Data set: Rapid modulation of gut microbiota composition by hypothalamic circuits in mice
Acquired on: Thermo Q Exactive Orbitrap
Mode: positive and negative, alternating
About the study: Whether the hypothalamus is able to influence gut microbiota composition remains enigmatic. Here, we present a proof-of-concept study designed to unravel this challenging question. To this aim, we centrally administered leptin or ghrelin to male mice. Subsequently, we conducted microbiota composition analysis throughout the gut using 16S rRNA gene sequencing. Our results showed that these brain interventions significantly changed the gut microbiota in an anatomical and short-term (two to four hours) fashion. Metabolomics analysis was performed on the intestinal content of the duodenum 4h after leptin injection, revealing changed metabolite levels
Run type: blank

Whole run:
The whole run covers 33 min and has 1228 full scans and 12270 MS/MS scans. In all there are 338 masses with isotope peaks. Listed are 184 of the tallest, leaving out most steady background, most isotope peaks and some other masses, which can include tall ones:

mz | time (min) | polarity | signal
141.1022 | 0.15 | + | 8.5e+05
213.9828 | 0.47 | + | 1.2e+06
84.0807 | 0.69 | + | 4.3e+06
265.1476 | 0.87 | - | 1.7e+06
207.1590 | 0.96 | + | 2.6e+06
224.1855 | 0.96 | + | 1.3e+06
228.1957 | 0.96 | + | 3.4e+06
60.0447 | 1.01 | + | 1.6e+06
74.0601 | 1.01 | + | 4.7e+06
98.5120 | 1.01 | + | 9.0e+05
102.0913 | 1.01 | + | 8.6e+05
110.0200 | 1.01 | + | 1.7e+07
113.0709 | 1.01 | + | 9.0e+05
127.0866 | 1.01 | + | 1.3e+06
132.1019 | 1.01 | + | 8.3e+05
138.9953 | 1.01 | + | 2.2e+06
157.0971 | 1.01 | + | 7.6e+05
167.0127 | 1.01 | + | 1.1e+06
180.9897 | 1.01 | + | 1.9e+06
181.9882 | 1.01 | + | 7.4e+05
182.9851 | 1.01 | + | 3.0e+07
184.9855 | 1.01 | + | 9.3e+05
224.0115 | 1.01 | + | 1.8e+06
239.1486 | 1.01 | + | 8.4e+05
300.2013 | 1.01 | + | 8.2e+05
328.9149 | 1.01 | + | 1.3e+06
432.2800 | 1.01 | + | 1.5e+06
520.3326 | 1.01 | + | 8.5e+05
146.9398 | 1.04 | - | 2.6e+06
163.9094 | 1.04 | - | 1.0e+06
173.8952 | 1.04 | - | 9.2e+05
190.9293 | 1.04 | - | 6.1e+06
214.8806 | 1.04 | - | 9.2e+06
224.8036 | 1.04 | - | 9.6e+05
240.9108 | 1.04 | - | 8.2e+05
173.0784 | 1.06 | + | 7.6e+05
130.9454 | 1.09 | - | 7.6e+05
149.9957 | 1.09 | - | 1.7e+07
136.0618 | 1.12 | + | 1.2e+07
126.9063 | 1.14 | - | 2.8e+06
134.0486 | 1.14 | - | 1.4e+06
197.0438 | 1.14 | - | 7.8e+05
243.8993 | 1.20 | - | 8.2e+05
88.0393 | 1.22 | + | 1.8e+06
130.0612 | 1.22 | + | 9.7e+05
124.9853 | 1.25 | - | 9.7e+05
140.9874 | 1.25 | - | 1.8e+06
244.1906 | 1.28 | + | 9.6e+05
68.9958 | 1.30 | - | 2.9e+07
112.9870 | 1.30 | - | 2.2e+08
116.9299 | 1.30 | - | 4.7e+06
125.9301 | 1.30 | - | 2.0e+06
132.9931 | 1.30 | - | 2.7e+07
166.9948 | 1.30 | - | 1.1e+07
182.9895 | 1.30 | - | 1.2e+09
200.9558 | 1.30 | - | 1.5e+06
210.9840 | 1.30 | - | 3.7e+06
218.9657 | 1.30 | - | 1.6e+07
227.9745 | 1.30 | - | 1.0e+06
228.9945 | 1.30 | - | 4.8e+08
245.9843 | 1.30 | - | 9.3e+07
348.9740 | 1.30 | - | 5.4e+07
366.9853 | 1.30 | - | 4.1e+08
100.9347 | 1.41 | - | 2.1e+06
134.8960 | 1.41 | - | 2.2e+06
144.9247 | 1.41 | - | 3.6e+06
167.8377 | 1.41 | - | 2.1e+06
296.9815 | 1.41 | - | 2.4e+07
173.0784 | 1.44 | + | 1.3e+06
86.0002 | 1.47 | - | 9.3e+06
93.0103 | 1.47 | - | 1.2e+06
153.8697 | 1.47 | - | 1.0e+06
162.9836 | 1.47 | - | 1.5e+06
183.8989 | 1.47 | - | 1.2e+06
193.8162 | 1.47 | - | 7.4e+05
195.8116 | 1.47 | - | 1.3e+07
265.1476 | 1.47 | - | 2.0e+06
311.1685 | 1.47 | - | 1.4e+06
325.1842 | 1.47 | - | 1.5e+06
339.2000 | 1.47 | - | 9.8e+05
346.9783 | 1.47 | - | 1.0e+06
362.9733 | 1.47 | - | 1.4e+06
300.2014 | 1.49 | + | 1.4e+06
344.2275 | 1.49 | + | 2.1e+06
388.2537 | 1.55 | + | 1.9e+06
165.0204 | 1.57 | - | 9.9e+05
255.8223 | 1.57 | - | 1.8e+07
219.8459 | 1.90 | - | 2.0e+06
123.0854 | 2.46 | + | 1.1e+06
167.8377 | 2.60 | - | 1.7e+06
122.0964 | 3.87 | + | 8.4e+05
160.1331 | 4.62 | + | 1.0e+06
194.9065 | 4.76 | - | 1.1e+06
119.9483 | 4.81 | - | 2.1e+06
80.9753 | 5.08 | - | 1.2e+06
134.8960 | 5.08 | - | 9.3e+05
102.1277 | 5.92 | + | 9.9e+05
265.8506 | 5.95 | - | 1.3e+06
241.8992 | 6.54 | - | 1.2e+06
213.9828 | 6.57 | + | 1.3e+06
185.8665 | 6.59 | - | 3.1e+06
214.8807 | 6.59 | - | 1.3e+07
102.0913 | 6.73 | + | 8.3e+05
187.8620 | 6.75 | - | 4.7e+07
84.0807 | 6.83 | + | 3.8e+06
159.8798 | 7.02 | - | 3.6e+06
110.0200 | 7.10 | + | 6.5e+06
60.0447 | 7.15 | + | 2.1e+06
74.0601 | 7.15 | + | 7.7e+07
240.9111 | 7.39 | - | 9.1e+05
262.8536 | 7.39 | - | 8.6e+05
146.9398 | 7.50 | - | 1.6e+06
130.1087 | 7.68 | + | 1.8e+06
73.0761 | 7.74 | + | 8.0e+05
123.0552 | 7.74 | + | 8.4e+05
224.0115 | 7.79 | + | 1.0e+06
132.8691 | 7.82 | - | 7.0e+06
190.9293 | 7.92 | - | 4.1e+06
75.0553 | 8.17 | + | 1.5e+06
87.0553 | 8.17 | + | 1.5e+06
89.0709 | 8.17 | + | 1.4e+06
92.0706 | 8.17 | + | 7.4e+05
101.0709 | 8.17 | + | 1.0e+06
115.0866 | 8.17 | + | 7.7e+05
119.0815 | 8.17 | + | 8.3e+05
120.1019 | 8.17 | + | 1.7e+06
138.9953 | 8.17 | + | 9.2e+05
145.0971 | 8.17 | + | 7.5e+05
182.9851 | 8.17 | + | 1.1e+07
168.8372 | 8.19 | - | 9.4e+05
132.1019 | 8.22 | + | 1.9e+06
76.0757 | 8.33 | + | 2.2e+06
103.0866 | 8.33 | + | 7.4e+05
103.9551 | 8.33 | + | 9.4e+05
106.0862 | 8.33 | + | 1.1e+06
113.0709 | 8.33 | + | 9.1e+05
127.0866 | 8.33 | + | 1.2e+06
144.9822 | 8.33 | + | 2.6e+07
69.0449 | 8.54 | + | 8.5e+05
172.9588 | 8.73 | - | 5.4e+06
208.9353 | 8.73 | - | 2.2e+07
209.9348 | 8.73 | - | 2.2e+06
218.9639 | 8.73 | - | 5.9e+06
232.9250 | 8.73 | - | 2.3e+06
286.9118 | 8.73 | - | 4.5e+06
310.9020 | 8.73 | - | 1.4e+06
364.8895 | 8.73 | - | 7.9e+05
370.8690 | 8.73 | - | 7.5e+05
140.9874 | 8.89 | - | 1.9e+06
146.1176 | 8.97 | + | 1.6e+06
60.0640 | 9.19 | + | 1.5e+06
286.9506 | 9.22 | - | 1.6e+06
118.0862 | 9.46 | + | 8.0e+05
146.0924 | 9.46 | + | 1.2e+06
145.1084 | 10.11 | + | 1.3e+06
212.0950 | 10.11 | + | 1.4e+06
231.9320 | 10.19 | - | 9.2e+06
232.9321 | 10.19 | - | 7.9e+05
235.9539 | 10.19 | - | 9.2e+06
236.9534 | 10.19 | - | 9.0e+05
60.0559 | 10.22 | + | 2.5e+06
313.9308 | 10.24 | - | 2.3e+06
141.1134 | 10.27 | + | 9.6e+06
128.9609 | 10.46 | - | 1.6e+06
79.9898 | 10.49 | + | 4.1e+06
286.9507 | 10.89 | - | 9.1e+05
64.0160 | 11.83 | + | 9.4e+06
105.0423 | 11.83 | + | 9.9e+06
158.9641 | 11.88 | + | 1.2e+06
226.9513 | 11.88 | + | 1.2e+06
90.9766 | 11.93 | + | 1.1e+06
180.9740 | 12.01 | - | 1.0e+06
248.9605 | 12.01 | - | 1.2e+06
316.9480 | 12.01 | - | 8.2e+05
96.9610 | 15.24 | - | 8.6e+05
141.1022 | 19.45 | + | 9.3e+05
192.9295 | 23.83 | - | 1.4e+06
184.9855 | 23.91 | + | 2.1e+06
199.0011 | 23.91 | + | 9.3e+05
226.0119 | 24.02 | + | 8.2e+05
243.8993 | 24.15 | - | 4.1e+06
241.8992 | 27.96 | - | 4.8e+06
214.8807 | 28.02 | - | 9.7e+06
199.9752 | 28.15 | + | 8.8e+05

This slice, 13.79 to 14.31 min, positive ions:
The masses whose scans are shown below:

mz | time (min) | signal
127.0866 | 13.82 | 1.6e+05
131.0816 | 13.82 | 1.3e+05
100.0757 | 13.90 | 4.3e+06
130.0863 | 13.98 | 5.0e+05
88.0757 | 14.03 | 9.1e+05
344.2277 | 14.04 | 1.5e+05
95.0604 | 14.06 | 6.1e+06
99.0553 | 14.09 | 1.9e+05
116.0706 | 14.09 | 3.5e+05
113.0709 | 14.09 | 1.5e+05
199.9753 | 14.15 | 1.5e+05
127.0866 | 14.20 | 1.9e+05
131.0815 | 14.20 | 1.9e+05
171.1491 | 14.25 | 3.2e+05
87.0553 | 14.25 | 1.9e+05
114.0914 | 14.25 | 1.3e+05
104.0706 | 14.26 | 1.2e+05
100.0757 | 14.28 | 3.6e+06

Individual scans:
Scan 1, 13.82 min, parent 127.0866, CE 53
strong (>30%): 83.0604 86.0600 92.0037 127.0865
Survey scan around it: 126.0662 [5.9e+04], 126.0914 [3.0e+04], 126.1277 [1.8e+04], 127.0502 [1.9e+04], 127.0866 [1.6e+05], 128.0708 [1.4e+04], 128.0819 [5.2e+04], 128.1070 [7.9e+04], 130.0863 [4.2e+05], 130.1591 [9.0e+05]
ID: Ion formula C6H11N2O+; adduct and structure open. Confidence 0.99.
Peak formulas, by exact mass:
83.0604 = C4H7N2+
86.0600 = C4H8NO+
127.0865 = precursor

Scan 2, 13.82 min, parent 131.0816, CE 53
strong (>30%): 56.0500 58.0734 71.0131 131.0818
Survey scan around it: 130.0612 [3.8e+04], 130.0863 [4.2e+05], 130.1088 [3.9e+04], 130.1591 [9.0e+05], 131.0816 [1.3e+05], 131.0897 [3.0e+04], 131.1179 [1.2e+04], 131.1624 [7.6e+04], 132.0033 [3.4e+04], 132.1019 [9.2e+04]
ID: Ion C5H11N2O2+, likely [M+H]+ of C5H10N2O2; structure open. Confidence 0.84.
Peak formulas, by exact mass:
56.0500 = C3H6N+
71.0131 = C3H3O2+
131.0818 = precursor

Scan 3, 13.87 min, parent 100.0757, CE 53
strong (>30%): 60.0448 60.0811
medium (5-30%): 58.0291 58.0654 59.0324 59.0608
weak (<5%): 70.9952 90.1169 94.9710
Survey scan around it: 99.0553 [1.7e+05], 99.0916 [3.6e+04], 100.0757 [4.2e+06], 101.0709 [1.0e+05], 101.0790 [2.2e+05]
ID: Ion formula C5H10NO+; adduct and structure open. Confidence 1.00.
Peak formulas, by exact mass:
58.0291 = C2H4NO+
58.0654 = C3H8N+
60.0448 = C2H6NO+

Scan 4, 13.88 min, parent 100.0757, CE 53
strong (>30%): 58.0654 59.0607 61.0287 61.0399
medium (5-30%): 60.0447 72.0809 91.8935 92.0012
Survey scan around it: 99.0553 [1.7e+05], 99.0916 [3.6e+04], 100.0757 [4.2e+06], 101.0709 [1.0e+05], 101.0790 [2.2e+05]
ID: Ion formula probably C5H10NO+. Much of the strong signal is not assigned to this ion.

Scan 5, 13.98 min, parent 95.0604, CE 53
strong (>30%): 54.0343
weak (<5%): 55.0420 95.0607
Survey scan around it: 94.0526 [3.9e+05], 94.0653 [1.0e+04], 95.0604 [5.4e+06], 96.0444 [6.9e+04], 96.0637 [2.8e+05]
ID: Ion formula C5H7N2+; adduct and structure open. Confidence 1.00.
Peak formulas, by exact mass:
54.0343 = C3H4N+
95.0607 = precursor

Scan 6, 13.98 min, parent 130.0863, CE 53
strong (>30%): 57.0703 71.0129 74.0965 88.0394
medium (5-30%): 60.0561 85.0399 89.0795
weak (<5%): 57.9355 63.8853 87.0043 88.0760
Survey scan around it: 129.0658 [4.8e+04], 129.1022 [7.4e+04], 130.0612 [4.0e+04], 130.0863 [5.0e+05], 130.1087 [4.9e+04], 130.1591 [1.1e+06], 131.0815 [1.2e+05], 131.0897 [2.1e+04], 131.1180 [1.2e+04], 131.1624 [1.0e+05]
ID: Ion C6H12NO2+, likely [M+H]+ of C6H11NO2; structure open. Confidence 0.93.
Peak formulas, by exact mass:
57.0703 = C4H9+
71.0129 = C3H3O2+
74.0965 = C4H12N+
88.0394 = C3H6NO2+
88.0760 = C4H10NO+
Ranked candidates for C6H11NO2 [M+H]+:
CC(C)NC(=O)C=CO (in silico): 9%
3-propoxyprop-2-enamide, CCCOC=CC(N)=O: 3%
3-hydroxy-N-propylprop-2-enamide, CCCNC(=O)C=CO: 3%
not listed: 85%

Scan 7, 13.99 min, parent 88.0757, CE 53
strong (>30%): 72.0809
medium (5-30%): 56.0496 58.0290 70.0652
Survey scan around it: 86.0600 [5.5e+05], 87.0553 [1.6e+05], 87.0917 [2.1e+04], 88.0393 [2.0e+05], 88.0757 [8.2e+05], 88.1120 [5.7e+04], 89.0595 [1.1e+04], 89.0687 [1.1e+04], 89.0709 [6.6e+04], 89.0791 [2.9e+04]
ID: Ion C4H10NO+, likely [M+H]+ of C4H9NO; structure open.

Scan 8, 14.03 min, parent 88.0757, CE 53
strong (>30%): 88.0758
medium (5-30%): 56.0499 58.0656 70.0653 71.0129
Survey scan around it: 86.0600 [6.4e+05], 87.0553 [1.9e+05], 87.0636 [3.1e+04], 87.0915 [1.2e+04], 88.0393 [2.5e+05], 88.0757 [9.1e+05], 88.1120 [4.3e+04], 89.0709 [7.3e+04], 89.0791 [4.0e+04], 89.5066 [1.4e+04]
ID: Ion C4H10NO+, likely [M+H]+ of C4H9NO; structure open. Confidence 0.94.
Peak formulas, by exact mass:
56.0499 = C3H6N+
58.0656 = C3H8N+
70.0653 = C4H8N+
88.0758 = precursor
Ranked candidates for C4H9NO [M+H]+:
2-(1-Aziridinyl)ethanol, OCCN1CC1: 23%
Morpholine, C1COCCN1: 6%
butanal oxime, CCCC=NO: 5%
N-butan-2-ylidenehydroxylamine, CCC(C)=NO: 4%
2-methylpropanal oxime, CC(C)C=NO: 4%
not listed: 58%

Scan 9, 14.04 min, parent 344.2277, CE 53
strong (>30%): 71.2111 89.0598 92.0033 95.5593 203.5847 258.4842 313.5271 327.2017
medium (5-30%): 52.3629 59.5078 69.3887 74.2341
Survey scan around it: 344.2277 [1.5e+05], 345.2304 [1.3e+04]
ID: [M+NH4]+ of C14H30O8: heptaethylene glycol, OCCOCCOCCOCCOCCOCCOCCO. Much of the strong signal is not assigned to this ion.

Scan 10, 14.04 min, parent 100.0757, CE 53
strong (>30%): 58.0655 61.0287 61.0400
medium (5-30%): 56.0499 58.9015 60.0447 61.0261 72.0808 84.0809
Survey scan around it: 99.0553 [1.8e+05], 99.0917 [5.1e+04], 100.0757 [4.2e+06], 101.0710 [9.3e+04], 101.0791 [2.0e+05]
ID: Ion formula probably C5H10NO+. Much of the strong signal is not assigned to this ion.

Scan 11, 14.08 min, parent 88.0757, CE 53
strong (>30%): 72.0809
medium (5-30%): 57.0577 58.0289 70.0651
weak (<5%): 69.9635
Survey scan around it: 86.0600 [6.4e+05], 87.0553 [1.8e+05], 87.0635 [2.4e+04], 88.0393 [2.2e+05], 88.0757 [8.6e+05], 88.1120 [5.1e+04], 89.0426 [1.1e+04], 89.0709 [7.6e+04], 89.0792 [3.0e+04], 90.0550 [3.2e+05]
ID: Ion formula C4H10NO+; adduct and structure open.

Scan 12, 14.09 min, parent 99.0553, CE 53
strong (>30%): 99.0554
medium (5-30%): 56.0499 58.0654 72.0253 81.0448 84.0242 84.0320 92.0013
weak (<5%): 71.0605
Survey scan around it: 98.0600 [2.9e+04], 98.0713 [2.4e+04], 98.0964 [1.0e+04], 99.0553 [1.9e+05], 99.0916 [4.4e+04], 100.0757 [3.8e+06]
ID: Ion C4H7N2O+, likely [M+H]+ of C4H6N2O; structure open.

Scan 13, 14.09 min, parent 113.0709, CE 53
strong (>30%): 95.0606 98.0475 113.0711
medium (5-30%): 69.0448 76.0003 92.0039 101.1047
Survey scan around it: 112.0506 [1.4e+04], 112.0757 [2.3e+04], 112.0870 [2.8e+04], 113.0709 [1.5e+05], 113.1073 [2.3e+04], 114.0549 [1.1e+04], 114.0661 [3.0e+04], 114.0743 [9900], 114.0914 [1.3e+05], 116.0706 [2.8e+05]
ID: Ion formula C5H9N2O+; adduct and structure open. Confidence 0.99.
Peak formulas, by exact mass:
69.0448 = C3H5N2+
95.0606 = C5H7N2+
113.0711 = precursor

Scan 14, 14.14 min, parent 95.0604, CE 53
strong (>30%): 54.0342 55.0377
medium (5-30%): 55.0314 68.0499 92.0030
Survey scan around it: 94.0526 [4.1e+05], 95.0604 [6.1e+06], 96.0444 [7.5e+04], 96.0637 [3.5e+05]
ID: Ion formula C5H7N2+; adduct and structure open. Much of the strong signal is not assigned to this ion.

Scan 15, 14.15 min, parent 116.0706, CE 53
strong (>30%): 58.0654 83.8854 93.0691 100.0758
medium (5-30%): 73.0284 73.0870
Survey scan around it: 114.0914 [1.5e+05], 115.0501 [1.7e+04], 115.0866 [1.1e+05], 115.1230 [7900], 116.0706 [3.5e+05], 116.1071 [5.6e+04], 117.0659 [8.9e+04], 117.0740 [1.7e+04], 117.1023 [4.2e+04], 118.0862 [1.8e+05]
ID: Ion formula C5H10NO2+; adduct and structure open.

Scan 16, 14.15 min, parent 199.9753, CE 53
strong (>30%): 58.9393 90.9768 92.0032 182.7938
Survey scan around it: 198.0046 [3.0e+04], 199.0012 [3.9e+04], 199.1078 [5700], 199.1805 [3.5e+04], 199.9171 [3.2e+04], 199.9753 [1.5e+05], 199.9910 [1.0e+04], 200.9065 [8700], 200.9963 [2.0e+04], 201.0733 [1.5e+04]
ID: Likely inorganic or metal-containing ion. Confidence 0.65.

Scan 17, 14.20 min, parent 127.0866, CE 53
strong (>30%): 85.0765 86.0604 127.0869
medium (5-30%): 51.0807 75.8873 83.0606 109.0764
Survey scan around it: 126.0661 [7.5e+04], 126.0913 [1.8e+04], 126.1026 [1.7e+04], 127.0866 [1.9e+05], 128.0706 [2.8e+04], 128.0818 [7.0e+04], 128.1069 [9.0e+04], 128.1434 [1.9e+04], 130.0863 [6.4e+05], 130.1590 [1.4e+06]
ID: Ion formula C6H11N2O+; adduct and structure open. Confidence 1.00.
Peak formulas, by exact mass:
83.0606 = C4H7N2+
85.0765 = C4H9N2+
86.0604 = C4H8NO+
109.0764 = C6H9N2+
127.0869 = precursor

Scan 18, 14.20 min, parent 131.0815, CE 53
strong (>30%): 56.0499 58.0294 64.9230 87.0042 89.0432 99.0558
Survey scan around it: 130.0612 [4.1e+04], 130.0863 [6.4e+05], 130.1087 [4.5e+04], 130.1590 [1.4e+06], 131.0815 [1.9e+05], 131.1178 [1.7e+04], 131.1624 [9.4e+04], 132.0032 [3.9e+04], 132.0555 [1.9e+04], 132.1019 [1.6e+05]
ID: Ion formula C5H11N2O2+; adduct and structure open. Confidence 0.91.
Peak formulas, by exact mass:
56.0499 = C3H6N+
58.0294 = C2H4NO+
99.0558 = C4H7N2O+

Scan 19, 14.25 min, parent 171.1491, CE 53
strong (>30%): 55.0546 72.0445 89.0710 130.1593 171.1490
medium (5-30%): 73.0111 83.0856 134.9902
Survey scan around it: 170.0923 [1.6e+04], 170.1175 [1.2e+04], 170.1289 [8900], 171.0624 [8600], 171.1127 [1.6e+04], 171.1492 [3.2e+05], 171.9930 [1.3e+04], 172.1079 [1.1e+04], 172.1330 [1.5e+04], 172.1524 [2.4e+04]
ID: Ion C9H19N2O+, likely [M+H]+ of C9H18N2O; structure open. Confidence 0.93.
Peak formulas, by exact mass:
55.0546 = C4H7+
72.0445 = C3H6NO+
83.0856 = C6H11+
89.0710 = C3H9N2O+
171.1490 = precursor
Ranked candidates for C9H18N2O [M+H]+:
3-Cyclohexyl-1,1-dimethylurea, CN(C)C(=O)NC1CCCCC1: 26%
not listed: 74%

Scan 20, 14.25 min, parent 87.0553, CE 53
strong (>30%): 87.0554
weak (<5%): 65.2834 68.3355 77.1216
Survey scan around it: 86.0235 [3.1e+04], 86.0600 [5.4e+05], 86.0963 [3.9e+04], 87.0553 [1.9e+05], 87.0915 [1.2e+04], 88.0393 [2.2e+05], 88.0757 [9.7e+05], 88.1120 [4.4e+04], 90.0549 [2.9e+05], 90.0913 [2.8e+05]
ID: Ion formula C3H7N2O+; adduct and structure open. May be an in-source fragment.

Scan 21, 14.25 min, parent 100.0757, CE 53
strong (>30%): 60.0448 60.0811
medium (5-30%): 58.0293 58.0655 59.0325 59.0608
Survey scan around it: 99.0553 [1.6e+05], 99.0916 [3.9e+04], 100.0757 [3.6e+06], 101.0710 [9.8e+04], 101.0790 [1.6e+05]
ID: Ion formula C5H10NO+; adduct and structure open. Confidence 1.00.
Peak formulas, by exact mass:
58.0293 = C2H4NO+
58.0655 = C3H8N+
60.0448 = C2H6NO+

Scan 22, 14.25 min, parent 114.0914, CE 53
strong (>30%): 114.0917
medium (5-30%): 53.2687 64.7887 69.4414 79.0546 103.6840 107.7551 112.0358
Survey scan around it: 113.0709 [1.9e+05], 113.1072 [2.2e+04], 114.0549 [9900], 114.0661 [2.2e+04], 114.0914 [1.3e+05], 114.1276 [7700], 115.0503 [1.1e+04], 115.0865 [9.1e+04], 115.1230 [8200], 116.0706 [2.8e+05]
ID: Ion formula C6H12NO+; adduct and structure open. This ion alone may not settle the call.

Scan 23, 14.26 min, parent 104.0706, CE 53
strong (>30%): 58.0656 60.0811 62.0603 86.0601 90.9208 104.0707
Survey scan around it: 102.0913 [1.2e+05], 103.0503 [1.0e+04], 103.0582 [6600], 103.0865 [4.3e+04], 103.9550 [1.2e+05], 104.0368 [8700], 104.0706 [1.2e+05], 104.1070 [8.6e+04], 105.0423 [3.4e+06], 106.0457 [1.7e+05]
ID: Ion C4H10NO2+, likely [M+H]+ of C4H9NO2; structure open. This scan alone may not settle the call. Confidence 0.83. The spectrum may be mixed.
Peak formulas, by exact mass:
58.0656 = C3H8N+
60.0811 = C3H10N+
62.0603 = C2H8NO+
86.0601 = C4H8NO+
104.0707 = precursor

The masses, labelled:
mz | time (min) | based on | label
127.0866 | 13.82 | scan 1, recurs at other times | C6H11N2O+ (perhaps background, or a peak's tail)
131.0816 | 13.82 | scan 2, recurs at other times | probably C5H10N2O2 [M+H]+ (perhaps background, or a peak's tail)
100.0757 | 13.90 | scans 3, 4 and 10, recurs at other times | C5H10NO+ (perhaps background, or a peak's tail)
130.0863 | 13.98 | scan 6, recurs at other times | probably C6H11NO2 [M+H]+ (perhaps background, or a peak's tail)
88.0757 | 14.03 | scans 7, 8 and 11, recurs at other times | probably C4H9NO [M+H]+ (perhaps background, or a peak's tail)
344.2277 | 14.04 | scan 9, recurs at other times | likely heptaethylene glycol, C14H30O8 [M+NH4]+ (the spectrum may be mixed), usually a lab contaminant (perhaps background, or a peak's tail)
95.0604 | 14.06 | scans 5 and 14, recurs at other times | C5H7N2+ (perhaps background, or a peak's tail)
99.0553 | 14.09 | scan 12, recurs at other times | probably C4H6N2O [M+H]+ (perhaps background, or a peak's tail)
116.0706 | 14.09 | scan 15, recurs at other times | probably C5H10NO2+ (perhaps background, or a peak's tail)
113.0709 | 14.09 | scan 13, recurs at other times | C5H9N2O+ (perhaps background, or a peak's tail)
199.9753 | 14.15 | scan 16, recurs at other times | probably an inorganic or metal-containing ion (perhaps background, or a peak's tail)
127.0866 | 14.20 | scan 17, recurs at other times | C6H11N2O+ (perhaps background, or a peak's tail)
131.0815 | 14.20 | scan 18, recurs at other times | C5H11N2O2+ (perhaps background, or a peak's tail)
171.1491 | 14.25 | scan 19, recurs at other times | probably C9H18N2O [M+H]+ (perhaps background, or a peak's tail)
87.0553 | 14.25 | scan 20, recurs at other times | probably C3H7N2O+ (perhaps background, or a peak's tail)
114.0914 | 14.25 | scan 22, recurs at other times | probably C6H12NO+ (perhaps background, or a peak's tail)
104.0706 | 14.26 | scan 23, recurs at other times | probably C4H9NO2 [M+H]+ (the spectrum may be mixed) (perhaps background, or a peak's tail)
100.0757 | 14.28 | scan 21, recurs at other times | C5H10NO+ (perhaps background, or a peak's tail)